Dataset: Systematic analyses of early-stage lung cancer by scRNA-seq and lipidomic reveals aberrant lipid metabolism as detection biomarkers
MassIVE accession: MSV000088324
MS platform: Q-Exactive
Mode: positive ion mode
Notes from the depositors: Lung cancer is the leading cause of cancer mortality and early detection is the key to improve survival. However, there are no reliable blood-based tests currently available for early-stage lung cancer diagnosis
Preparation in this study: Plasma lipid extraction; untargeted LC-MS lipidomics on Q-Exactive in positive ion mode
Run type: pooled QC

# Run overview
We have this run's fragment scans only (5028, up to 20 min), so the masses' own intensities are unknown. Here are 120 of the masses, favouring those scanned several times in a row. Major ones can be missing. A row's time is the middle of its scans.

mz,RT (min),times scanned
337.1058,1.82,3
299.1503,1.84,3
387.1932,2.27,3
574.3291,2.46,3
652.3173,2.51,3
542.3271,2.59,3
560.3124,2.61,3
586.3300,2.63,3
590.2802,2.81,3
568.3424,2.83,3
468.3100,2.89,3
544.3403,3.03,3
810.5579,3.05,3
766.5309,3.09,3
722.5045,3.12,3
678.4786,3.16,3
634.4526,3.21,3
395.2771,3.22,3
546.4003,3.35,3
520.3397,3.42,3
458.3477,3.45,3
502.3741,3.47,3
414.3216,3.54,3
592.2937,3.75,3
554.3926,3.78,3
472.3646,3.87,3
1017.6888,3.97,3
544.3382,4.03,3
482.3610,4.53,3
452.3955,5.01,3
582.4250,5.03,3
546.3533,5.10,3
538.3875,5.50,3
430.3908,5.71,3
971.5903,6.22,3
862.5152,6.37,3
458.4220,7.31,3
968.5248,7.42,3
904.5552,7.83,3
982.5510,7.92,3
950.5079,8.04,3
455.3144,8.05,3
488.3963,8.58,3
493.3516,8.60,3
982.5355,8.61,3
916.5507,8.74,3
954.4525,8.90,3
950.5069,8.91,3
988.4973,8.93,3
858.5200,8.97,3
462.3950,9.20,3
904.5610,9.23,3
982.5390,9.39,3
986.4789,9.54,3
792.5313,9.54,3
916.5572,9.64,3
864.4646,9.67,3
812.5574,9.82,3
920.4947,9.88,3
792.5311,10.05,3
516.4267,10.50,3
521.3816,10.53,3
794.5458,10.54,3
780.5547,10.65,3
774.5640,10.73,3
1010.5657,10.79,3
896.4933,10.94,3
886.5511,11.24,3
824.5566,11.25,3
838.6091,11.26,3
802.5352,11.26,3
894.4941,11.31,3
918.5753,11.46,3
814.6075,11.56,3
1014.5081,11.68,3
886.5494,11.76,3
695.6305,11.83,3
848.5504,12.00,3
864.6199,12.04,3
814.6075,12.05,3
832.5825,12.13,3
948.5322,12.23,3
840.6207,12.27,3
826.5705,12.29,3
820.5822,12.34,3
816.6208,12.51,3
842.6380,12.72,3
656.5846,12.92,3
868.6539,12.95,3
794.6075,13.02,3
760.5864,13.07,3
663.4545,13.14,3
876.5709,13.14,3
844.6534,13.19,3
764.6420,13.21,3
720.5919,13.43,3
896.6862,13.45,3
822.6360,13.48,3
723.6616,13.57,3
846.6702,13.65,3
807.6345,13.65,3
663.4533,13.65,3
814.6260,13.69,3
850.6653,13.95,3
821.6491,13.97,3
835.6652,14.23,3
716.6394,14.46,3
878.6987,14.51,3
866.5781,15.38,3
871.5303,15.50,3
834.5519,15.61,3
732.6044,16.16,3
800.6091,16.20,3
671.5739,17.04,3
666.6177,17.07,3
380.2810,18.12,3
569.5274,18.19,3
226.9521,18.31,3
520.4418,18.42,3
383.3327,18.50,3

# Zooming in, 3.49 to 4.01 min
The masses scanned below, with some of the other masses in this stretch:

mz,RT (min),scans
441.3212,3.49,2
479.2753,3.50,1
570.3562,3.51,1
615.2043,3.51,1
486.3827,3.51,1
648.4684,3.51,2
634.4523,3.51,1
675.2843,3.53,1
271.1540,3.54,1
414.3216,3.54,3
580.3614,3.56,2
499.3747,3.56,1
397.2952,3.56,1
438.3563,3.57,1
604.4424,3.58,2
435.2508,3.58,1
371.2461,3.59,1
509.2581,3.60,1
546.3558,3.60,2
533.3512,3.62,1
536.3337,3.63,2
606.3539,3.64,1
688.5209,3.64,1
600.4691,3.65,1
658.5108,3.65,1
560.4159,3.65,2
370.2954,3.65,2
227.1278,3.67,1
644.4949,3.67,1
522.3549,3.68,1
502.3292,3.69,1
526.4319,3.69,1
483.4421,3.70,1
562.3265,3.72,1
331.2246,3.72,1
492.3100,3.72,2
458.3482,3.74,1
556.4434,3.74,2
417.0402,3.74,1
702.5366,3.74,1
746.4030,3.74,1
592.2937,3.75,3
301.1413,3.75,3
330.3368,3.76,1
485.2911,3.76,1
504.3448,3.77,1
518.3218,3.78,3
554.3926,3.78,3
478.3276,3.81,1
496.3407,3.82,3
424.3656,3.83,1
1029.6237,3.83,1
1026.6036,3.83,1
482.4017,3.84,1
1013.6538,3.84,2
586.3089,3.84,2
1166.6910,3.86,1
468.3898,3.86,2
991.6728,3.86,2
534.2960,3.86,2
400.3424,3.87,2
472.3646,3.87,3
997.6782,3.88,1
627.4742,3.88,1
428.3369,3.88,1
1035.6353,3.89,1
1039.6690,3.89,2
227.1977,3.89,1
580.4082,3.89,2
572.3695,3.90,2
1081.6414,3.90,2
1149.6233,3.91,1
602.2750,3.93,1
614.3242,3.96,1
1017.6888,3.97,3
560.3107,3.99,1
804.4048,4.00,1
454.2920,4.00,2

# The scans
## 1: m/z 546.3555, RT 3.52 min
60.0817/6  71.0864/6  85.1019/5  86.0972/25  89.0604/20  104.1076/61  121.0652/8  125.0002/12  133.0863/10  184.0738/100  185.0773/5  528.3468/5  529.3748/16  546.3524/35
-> LPC 20:3, C28H52NO7P, [M+H]+; lysophosphatidylcholine by its class-specific fragments.
Peak assignments: 60.0817 C3H10N+; 71.0864 C5H11+; 85.1019 C6H13+; 86.0972 C5H12N+; 104.1076 C5H14NO+; 121.0652 C8H9O+; 125.0002 C2H6O4P+; 184.0738 C5H15NO4P+; 528.3468 C28H51NO6P+ (H2O lost); 546.3524 C28H53NO7P+ precursor

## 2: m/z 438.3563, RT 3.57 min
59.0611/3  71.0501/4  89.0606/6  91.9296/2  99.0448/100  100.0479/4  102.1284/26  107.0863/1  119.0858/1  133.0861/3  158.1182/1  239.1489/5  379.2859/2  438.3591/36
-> Tentatively CCCCCC=CCC=CCCCCCCCC(=O)OC(CC[N+](C)(C)C)CC(=O)O or a related isomer (C26H48NO4, [M]+). Confidence 0.54.
Peak assignments: 71.0501 C4H7O+; 99.0448 C5H7O2+; 102.1284 C6H16N+; 438.3591 C26H48NO4+ precursor

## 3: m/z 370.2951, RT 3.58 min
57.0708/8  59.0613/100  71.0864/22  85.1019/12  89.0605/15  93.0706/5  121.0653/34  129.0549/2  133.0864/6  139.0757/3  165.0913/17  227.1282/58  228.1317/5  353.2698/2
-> Ion C21H40NO4+, likely [M+NH4]+ of C21H36O4; structure open. Confidence 0.98.
Peak assignments: 57.0708 C4H9+; 71.0864 C5H11+; 85.1019 C6H13+; 93.0706 C7H9+; 121.0653 C8H9O+; 165.0913 C10H13O2+; 227.1282 C12H19O4+
Structure candidates for C21H36O4 [M+NH4]+, most likely first: CCCCCCC(C)(C)c1ccc(OCCOCCOCCO)cc1 23%; CCCCCC(C)(CC)c1ccc(OCCOCCOCCO)cc1 4%; not listed 73%

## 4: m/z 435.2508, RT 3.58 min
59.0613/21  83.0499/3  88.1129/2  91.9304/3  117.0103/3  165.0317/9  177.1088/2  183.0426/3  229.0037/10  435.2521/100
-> By mass alone: 88.1129 C5H14N+, 59.0613 C2H7N2+.

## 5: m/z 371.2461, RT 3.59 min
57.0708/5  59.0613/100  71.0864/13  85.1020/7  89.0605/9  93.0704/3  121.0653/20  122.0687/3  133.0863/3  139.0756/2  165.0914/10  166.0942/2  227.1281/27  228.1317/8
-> By mass alone: 89.0605 C4H9O2+, 85.1020 C6H13+, 71.0864 C5H11+, 59.0613 C2H7N2+.

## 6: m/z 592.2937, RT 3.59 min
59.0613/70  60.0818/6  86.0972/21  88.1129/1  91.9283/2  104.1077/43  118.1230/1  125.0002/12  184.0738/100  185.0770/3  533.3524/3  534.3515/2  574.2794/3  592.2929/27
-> By mass alone: 104.1077 C5H14NO+, 86.0972 C5H12N+, 60.0818 C3H10N+, 59.0613 C2H7N2+.

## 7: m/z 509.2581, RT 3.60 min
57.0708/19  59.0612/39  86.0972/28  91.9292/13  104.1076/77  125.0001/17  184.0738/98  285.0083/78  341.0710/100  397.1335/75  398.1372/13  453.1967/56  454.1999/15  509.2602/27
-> Mass differences fit C4H8 to 453.1967. By mass alone: 104.1076 C5H14NO+, 86.0972 C5H12N+, 59.0612 C2H7N2+, 57.0708 C4H9+.

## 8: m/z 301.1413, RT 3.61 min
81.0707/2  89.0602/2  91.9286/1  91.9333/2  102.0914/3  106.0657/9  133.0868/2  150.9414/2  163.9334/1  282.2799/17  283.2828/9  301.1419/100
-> By mass alone: 106.0657 C7H8N+, 89.0602 C4H9O2+, 81.0707 C6H9+.

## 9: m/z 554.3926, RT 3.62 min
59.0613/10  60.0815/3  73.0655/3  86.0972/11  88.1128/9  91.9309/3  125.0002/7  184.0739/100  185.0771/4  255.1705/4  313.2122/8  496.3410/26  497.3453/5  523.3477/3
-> Ion formula probably C26H57N3O7P+. Confidence 0.72.
Peak assignments: 59.0613 C2H7N2+; 86.0972 C5H12N+; 88.1128 C5H14N+; 125.0002 C2H6O4P+; 255.1705 C13H23N2O3+; 496.3410 C24H51NO7P+ (C2H6N2 lost)

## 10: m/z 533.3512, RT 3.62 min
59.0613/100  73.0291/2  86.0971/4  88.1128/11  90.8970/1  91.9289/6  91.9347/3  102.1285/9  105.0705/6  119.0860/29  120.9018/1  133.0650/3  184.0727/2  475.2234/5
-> Ion formula probably C30H50N2O4P+. This ion alone may not settle the call. Confidence 0.75.
Peak assignments: 59.0613 C2H7N2+; 86.0971 C5H12N+; 88.1128 C5H14N+; 102.1285 C6H16N+; 105.0705 C8H9+; 119.0860 C9H11+

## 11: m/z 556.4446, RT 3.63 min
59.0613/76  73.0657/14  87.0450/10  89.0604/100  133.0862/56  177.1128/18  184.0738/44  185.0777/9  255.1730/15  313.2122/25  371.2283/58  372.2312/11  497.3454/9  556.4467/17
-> By mass alone: 89.0604 C4H9O2+, 87.0450 C4H7O2+, 73.0657 C4H9O+, 59.0613 C2H7N2+.

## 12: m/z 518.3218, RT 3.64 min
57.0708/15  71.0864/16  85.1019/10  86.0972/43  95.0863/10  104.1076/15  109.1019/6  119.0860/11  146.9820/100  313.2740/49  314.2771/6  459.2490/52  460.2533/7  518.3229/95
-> Level 3: C24H50NO7P | [M+Na]+ | LPC 16:0 or isomer.
Peak assignments: 57.0708 C4H9+; 71.0864 C5H11+; 85.1019 C6H13+; 86.0972 C5H12N+; 95.0863 C7H11+; 104.1076 C5H14NO+; 109.1019 C8H13+; 119.0860 C9H11+; 146.9820 C2H5NaO4P+; 313.2740 C19H37O3+; 459.2490 C21H41NaO7P+ (C3H9N lost); 518.3229 C24H50NNaO7P+ precursor

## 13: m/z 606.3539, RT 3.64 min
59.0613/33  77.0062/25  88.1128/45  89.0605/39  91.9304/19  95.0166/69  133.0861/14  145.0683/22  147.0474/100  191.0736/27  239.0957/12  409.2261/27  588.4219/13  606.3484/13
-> Ion formula probably C30H48N5O8+. This spectrum alone may not be enough to confirm it.

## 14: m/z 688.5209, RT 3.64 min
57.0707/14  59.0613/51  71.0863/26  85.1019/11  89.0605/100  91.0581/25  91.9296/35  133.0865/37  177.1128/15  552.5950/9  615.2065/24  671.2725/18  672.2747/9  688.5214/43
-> Ion C34H74NO12+, likely [M+NH4]+ of C34H70O12; structure open. Confidence 0.82.
Peak assignments: 57.0707 C4H9+; 71.0863 C5H11+; 85.1019 C6H13+; 89.0605 C4H9O2+; 133.0865 C6H13O3+; 177.1128 C8H17O4+; 688.5214 C34H74NO12+ precursor
Structure candidates for C34H70O12 [M+NH4]+, most likely first: CCCCCCCCCCCCOCCOCCOCCOCCOCCOCCOCCOCCOCCOCCOCCO 39%; CCCCCCCOCCOCCOCCOCCOCCOCCOCCOCCOCCOCCOCCOCCCCC 11%; CCCCCCOCCOCCOCCOCCOCCOCCOCCOCCOCCOCCOCCOCCCCCC 4%; not listed 46%

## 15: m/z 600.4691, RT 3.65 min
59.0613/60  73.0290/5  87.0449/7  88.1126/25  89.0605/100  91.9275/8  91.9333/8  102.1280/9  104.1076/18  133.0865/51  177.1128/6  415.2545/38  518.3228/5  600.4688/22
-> Ion formula C30H66NO10+; adduct and structure open. Confidence 0.98.
Peak assignments: 73.0290 C3H5O2+; 87.0449 C4H7O2+; 89.0605 C4H9O2+; 133.0865 C6H13O3+; 177.1128 C8H17O4+; 415.2545 C18H39O10+; 600.4688 C30H66NO10+ precursor

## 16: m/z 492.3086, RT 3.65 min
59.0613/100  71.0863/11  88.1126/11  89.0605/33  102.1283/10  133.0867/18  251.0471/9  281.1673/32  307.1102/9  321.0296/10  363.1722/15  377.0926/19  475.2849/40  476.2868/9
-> Ion formula probably C25H47ClNO6+. Some main peaks are unassigned, so the spectrum may be mixed.

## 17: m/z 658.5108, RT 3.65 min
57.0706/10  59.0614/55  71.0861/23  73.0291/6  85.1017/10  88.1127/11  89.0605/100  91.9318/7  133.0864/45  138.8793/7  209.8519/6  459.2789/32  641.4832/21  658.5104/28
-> Ion C33H72NO11+, likely [M+NH4]+ of C33H68O11; structure open. This scan alone may not settle the call. Confidence 0.91.
Peak assignments: 57.0706 C4H9+; 71.0861 C5H11+; 73.0291 C3H5O2+; 85.1017 C6H13+; 89.0605 C4H9O2+; 133.0864 C6H13O3+; 641.4832 C33H69O11+ (NH3 lost); 658.5104 C33H72NO11+ precursor
Structure candidates for C33H68O11 [M+NH4]+, most likely first: C13-Alcohol-10-ethoxylate, CCCCCCCCCCCCCOCCOCCOCCOCCOCCOCCOCCOCCOCCOCCO 47%; CC(C)CCCCCCCCCCOCCOCCOCCOCCOCCOCCOCCOCCOCCOCCO 5%; not listed 48%

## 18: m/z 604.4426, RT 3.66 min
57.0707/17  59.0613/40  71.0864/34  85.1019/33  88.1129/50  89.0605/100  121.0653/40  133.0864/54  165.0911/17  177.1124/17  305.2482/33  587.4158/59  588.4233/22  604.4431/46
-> Ion formula C32H62NO9+; adduct and structure open. Confidence 0.99.
Peak assignments: 57.0707 C4H9+; 71.0864 C5H11+; 85.1019 C6H13+; 121.0653 C8H9O+; 165.0911 C10H13O2+; 305.2482 C20H33O2+; 587.4158 C32H59O9+ (NH3 lost); 604.4431 C32H62NO9+ precursor

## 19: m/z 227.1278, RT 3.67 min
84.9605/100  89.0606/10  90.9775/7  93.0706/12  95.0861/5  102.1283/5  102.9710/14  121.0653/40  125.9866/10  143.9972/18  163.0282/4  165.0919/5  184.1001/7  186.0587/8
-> Ion formula probably C12H19O4+. Possibly formed in the source. Some main peaks are unassigned, so the spectrum may be mixed.

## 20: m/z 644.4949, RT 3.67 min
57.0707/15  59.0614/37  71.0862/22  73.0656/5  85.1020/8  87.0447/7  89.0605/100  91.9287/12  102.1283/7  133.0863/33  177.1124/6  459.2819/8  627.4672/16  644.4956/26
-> Tentatively CCCCCCCCCCCCOCCOCCOCCOCCOCCOCCOCCOCCOCCOCCO or a related isomer (C32H66O11, [M+NH4]+). Confidence 0.63.
Peak assignments: 57.0707 C4H9+; 71.0862 C5H11+; 73.0656 C4H9O+; 85.1020 C6H13+; 87.0447 C4H7O2+; 89.0605 C4H9O2+; 133.0863 C6H13O3+; 177.1124 C8H17O4+; 459.2819 C20H43O11+; 627.4672 C32H67O11+ (NH3 lost); 644.4956 C32H70NO11+ precursor

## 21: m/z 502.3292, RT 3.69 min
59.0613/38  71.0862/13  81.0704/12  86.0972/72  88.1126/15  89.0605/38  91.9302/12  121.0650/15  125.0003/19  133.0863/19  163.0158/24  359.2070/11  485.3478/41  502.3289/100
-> Ion formula probably C26H49NO6P+. Confidence 0.72.
Peak assignments: 71.0862 C5H11+; 81.0704 C6H9+; 86.0972 C5H12N+; 88.1126 C5H14N+; 121.0650 C8H9O+; 125.0003 C2H6O4P+; 163.0158 C5H8O4P+; 502.3289 C26H49NO6P+ precursor

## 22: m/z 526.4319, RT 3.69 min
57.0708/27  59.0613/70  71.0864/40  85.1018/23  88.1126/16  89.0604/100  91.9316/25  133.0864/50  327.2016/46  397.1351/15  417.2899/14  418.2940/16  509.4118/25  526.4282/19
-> Ion C27H60NO8+, likely [M+NH4]+ of C27H56O8; structure open. Confidence 0.96.
Peak assignments: 57.0708 C4H9+; 71.0864 C5H11+; 85.1018 C6H13+; 327.2016 C14H31O8+
Structure candidates for C27H56O8 [M+NH4]+, most likely first: CCCCCCCCCCCCCOCCOCCOCCOCCOCCOCCOCCO 14%; CCCCCCCCCCCC(C)OCCOCCOCCOCCOCCOCCOCCO (in silico) 5%; not listed 81%

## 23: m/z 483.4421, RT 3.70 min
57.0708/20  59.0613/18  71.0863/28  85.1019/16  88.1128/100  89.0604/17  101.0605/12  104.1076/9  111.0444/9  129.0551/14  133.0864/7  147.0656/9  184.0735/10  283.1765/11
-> Ion formula C30H59O4+; adduct and structure open. This scan alone may not settle the call. Some main peaks are unassigned, so the spectrum may be mixed.

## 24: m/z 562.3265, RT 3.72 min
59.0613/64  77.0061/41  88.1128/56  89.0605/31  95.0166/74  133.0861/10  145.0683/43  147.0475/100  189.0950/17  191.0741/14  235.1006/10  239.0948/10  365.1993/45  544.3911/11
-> By mass alone: 89.0605 C4H9O2+, 88.1128 C5H14N+, 59.0613 C2H7N2+.

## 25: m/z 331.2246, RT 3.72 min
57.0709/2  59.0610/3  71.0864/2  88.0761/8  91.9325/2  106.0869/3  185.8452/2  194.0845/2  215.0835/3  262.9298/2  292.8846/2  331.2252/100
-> By mass alone: 106.0869 C4H12NO2+, 88.0761 C4H10NO+, 71.0864 C5H11+, 59.0610 C2H7N2+, 57.0709 C4H9+.

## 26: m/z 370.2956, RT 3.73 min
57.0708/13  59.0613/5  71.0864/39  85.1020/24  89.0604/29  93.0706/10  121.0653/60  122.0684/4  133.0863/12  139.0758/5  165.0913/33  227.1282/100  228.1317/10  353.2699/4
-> Ion C21H40NO4+, likely [M+NH4]+ of C21H36O4; structure open. Confidence 0.96.
Peak assignments: 57.0708 C4H9+; 71.0864 C5H11+; 85.1020 C6H13+; 93.0706 C7H9+; 121.0653 C8H9O+; 139.0758 C8H11O2+; 165.0913 C10H13O2+; 227.1282 C12H19O4+; 353.2699 C21H37O4+ (NH3 lost)
Structure candidates for C21H36O4 [M+NH4]+, most likely first: CCCCCCC(C)(C)c1ccc(OCCOCCOCCO)cc1 29%; not listed 71%

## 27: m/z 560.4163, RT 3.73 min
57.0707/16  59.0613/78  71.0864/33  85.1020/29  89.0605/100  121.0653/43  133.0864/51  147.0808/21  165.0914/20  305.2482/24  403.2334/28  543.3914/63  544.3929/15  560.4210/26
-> Ion C30H58NO8+, likely [M+NH4]+ of C30H54O8; structure open. Confidence 0.99.
Peak assignments: 57.0707 C4H9+; 71.0864 C5H11+; 85.1020 C6H13+; 121.0653 C8H9O+; 147.0808 C10H11O+; 165.0914 C10H13O2+; 305.2482 C20H33O2+; 403.2334 C20H35O8+; 543.3914 C30H55O8+ (NH3 lost); 560.4210 C30H58NO8+ precursor

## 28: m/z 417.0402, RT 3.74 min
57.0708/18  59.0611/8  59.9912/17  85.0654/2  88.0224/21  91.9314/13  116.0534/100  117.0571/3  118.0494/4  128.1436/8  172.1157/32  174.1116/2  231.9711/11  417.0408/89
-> By mass alone: 128.1436 C8H18N+, 59.0611 C2H7N2+, 57.0708 C4H9+. Ranked ion formulas (unconfirmed): C13H18N2NaO8S2+, score 0.10.

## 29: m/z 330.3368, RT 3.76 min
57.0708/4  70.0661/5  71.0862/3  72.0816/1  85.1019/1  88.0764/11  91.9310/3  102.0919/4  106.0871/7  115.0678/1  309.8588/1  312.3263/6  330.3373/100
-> Ion formula C20H44NO2+; adduct and structure open. Confidence 1.00.
Peak assignments: 57.0708 C4H9+; 71.0862 C5H11+; 85.1019 C6H13+; 312.3263 C20H42NO+ (H2O lost); 330.3373 C20H44NO2+ precursor

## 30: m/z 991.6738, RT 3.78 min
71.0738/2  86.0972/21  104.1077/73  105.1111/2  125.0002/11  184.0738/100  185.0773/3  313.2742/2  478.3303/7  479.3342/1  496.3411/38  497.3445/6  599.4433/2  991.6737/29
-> Ion formula C48H101N2O14P2+; adduct and structure open. Confidence 0.98. Class: Glycerophospholipids.
Peak assignments: 86.0972 C5H12N+; 104.1077 C5H14NO+; 125.0002 C2H6O4P+; 184.0738 C5H15NO4P+; 478.3303 C24H49NO6P+; 496.3411 C24H51NO7P+; 991.6737 C48H101N2O14P2+ precursor

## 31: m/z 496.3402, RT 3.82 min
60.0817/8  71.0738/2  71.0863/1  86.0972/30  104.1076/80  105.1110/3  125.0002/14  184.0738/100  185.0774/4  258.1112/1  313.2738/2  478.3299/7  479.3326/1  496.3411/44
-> [M+H]+ of LPC 16:0, C24H50NO7P (rule-based lipid annotation). Branching and the place of the chain on the backbone are not determined.
Peak assignments: 60.0817 C3H10N+; 86.0972 C5H12N+; 104.1076 C5H14NO+; 125.0002 C2H6O4P+; 184.0738 C5H15NO4P+; 478.3299 C24H49NO6P+ (H2O lost); 496.3411 C24H51NO7P+ precursor

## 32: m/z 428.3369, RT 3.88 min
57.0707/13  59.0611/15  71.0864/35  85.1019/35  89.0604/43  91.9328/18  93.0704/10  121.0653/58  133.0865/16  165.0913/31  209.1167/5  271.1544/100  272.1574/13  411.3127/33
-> Ion C24H46NO5+, likely [M+NH4]+ of C24H42O5; structure open. Confidence 0.98.
Peak assignments: 57.0707 C4H9+; 71.0864 C5H11+; 85.1019 C6H13+; 93.0704 C7H9+; 121.0653 C8H9O+; 165.0913 C10H13O2+; 271.1544 C14H23O5+; 411.3127 C24H43O5+ (NH3 lost)

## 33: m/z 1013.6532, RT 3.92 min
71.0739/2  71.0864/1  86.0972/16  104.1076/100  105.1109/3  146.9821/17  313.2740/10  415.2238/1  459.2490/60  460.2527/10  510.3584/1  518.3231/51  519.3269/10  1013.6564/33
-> Ion formula C48H100N2NaO14P2+; adduct and structure open. Confidence 0.99.
Peak assignments: 86.0972 C5H12N+; 104.1076 C5H14NO+; 1013.6564 C48H100N2NaO14P2+ precursor

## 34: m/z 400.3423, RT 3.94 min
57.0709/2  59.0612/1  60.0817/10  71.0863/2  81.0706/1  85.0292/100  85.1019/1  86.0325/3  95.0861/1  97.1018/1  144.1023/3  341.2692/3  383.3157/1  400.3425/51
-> Ion formula C23H46NO4+; adduct and structure open. Confidence 1.00.
Peak assignments: 60.0817 C3H10N+; 85.0292 C4H5O2+; 400.3425 C23H46NO4+ precursor

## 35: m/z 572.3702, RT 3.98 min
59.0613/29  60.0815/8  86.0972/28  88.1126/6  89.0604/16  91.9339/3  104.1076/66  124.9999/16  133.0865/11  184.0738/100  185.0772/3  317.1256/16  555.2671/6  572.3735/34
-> Fragments are those of a lysophosphatidylcholine. Mass fits LPC 22:4, C30H54NO7P, as [M+H]+. Double-bond position and branching are not determined.
Peak assignments: 60.0815 C3H10N+; 86.0972 C5H12N+; 88.1126 C5H14N+; 104.1076 C5H14NO+; 124.9999 C2H6O4P+; 184.0738 C5H15NO4P+; 572.3735 C30H55NO7P+ precursor

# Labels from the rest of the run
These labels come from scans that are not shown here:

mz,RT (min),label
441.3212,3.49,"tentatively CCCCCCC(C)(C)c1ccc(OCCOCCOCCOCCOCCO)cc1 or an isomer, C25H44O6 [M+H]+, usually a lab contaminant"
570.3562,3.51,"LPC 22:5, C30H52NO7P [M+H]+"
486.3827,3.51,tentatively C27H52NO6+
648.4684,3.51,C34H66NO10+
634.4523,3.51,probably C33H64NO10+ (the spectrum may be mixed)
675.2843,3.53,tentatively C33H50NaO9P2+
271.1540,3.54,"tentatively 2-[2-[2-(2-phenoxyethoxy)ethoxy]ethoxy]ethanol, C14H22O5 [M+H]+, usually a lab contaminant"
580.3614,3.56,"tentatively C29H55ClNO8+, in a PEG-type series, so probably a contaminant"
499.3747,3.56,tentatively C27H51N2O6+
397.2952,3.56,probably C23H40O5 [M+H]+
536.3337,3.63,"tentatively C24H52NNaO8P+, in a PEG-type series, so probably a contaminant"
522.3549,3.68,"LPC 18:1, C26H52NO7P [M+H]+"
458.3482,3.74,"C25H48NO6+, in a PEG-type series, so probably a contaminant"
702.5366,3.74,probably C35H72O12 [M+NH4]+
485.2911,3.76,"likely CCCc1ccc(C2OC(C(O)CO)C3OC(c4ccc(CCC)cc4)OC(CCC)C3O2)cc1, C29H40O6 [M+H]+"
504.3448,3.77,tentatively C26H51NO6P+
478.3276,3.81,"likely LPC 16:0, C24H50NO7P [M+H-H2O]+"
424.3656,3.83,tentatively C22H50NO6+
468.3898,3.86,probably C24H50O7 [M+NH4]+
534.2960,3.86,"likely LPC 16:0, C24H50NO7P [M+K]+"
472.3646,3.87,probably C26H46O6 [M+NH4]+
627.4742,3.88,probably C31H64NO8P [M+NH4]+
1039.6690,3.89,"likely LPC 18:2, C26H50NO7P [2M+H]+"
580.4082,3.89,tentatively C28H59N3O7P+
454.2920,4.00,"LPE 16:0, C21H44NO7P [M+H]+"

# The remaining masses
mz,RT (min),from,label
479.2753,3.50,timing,"probably [M+K]+ of the molecule that gives 441.3212 (tentatively CCCCCCC(C)(C)c1ccc(OCCOCCOCCOCCOCCO)cc1 or an isomer), usually a lab contaminant"
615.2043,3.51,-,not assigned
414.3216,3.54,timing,probably [M+NH4]+ of the molecule that gives 397.2952 (C23H40O5)
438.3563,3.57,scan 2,"tentatively CCCCCC=CCC=CCCCCCCCC(=O)OC(CC[N+](C)(C)C)CC(=O)O or an isomer, C26H48NO4 [M]+"
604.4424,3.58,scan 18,C32H62NO9+
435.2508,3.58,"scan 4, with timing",probably [M+K]+ of the molecule that gives 397.2952 (C23H40O5)
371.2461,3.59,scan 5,not assigned
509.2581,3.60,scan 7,not assigned
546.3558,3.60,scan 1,"LPC 20:3, C28H52NO7P [M+H]+"
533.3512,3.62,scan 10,tentatively C30H50N2O4P+
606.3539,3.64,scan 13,tentatively C30H48N5O8+
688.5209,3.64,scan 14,probably C34H70O12 [M+NH4]+
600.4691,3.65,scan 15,C30H66NO10+
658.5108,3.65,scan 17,probably C33H68O11 [M+NH4]+
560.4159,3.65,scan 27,probably C30H54O8 [M+NH4]+
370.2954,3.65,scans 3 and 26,"probably C21H36O4 [M+NH4]+, in a PEG-type series, so probably a contaminant"
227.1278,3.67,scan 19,tentatively C12H19O4+ (the spectrum may be mixed)
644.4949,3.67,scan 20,"tentatively CCCCCCCCCCCCOCCOCCOCCOCCOCCOCCOCCOCCOCCOCCO or an isomer, C32H66O11 [M+NH4]+, usually a lab contaminant"
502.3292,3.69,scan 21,tentatively C26H49NO6P+
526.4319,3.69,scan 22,probably C27H56O8 [M+NH4]+
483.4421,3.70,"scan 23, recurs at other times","probably C30H59O4+ (the spectrum may be mixed) (perhaps background, or a peak's tail)"
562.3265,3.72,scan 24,not assigned
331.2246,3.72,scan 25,not assigned
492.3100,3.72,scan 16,"tentatively C25H47ClNO6+ (the spectrum may be mixed), in a PEG-type series, so probably a contaminant"
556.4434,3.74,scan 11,not assigned
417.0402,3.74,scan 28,not assigned
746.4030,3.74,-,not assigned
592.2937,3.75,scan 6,not assigned
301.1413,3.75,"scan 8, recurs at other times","not assigned (perhaps background, or a peak's tail)"
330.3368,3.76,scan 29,C20H44NO2+
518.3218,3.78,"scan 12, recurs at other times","tentatively LPC 16:0 or an isomer, C24H50NO7P [M+Na]+ (perhaps background, or a peak's tail)"
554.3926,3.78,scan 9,tentatively C26H57N3O7P+
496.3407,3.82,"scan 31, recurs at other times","LPC 16:0, C24H50NO7P [M+H]+ (perhaps background, or a peak's tail)"
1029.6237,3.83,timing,probably [2M+K]+ of the molecule that gives 534.2960 (likely LPC 16:0)
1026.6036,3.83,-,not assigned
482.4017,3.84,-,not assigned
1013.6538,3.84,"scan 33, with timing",probably [2M+Na]+ of the molecule that gives 534.2960 (likely LPC 16:0)
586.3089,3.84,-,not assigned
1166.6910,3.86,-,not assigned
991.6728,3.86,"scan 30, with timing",probably [2M+H]+ of the molecule that gives 534.2960 (likely LPC 16:0)
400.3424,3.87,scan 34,C23H46NO4+
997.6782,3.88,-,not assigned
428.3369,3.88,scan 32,probably C24H42O5 [M+NH4]+
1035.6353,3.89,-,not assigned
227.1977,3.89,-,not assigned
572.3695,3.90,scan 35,"LPC 22:4, C30H54NO7P [M+H]+"
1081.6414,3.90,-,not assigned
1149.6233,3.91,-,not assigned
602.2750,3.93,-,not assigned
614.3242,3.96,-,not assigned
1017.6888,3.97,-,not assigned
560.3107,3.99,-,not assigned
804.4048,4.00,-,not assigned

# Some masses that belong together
- At 3.49 min, 2 masses probably come from one molecule, tentatively CCCCCCC(C)(C)c1ccc(OCCOCCOCCOCCOCCO)cc1 or an isomer (C25H44O6), usually a lab contaminant: 441.3212 [M+H]+ and 479.2753 [M+K]+.
- At 3.56 min, 3 masses probably come from one molecule, C23H40O5: 397.2952 [M+H]+, 414.3216 [M+NH4]+ and 435.2508 [M+K]+.
- At 3.86 min, 4 masses probably come from one molecule, likely LPC 16:0 (C24H50NO7P): 534.2960 [M+K]+, 991.6728 [2M+H]+, 1013.6538 [2M+Na]+ and 1029.6237 [2M+K]+.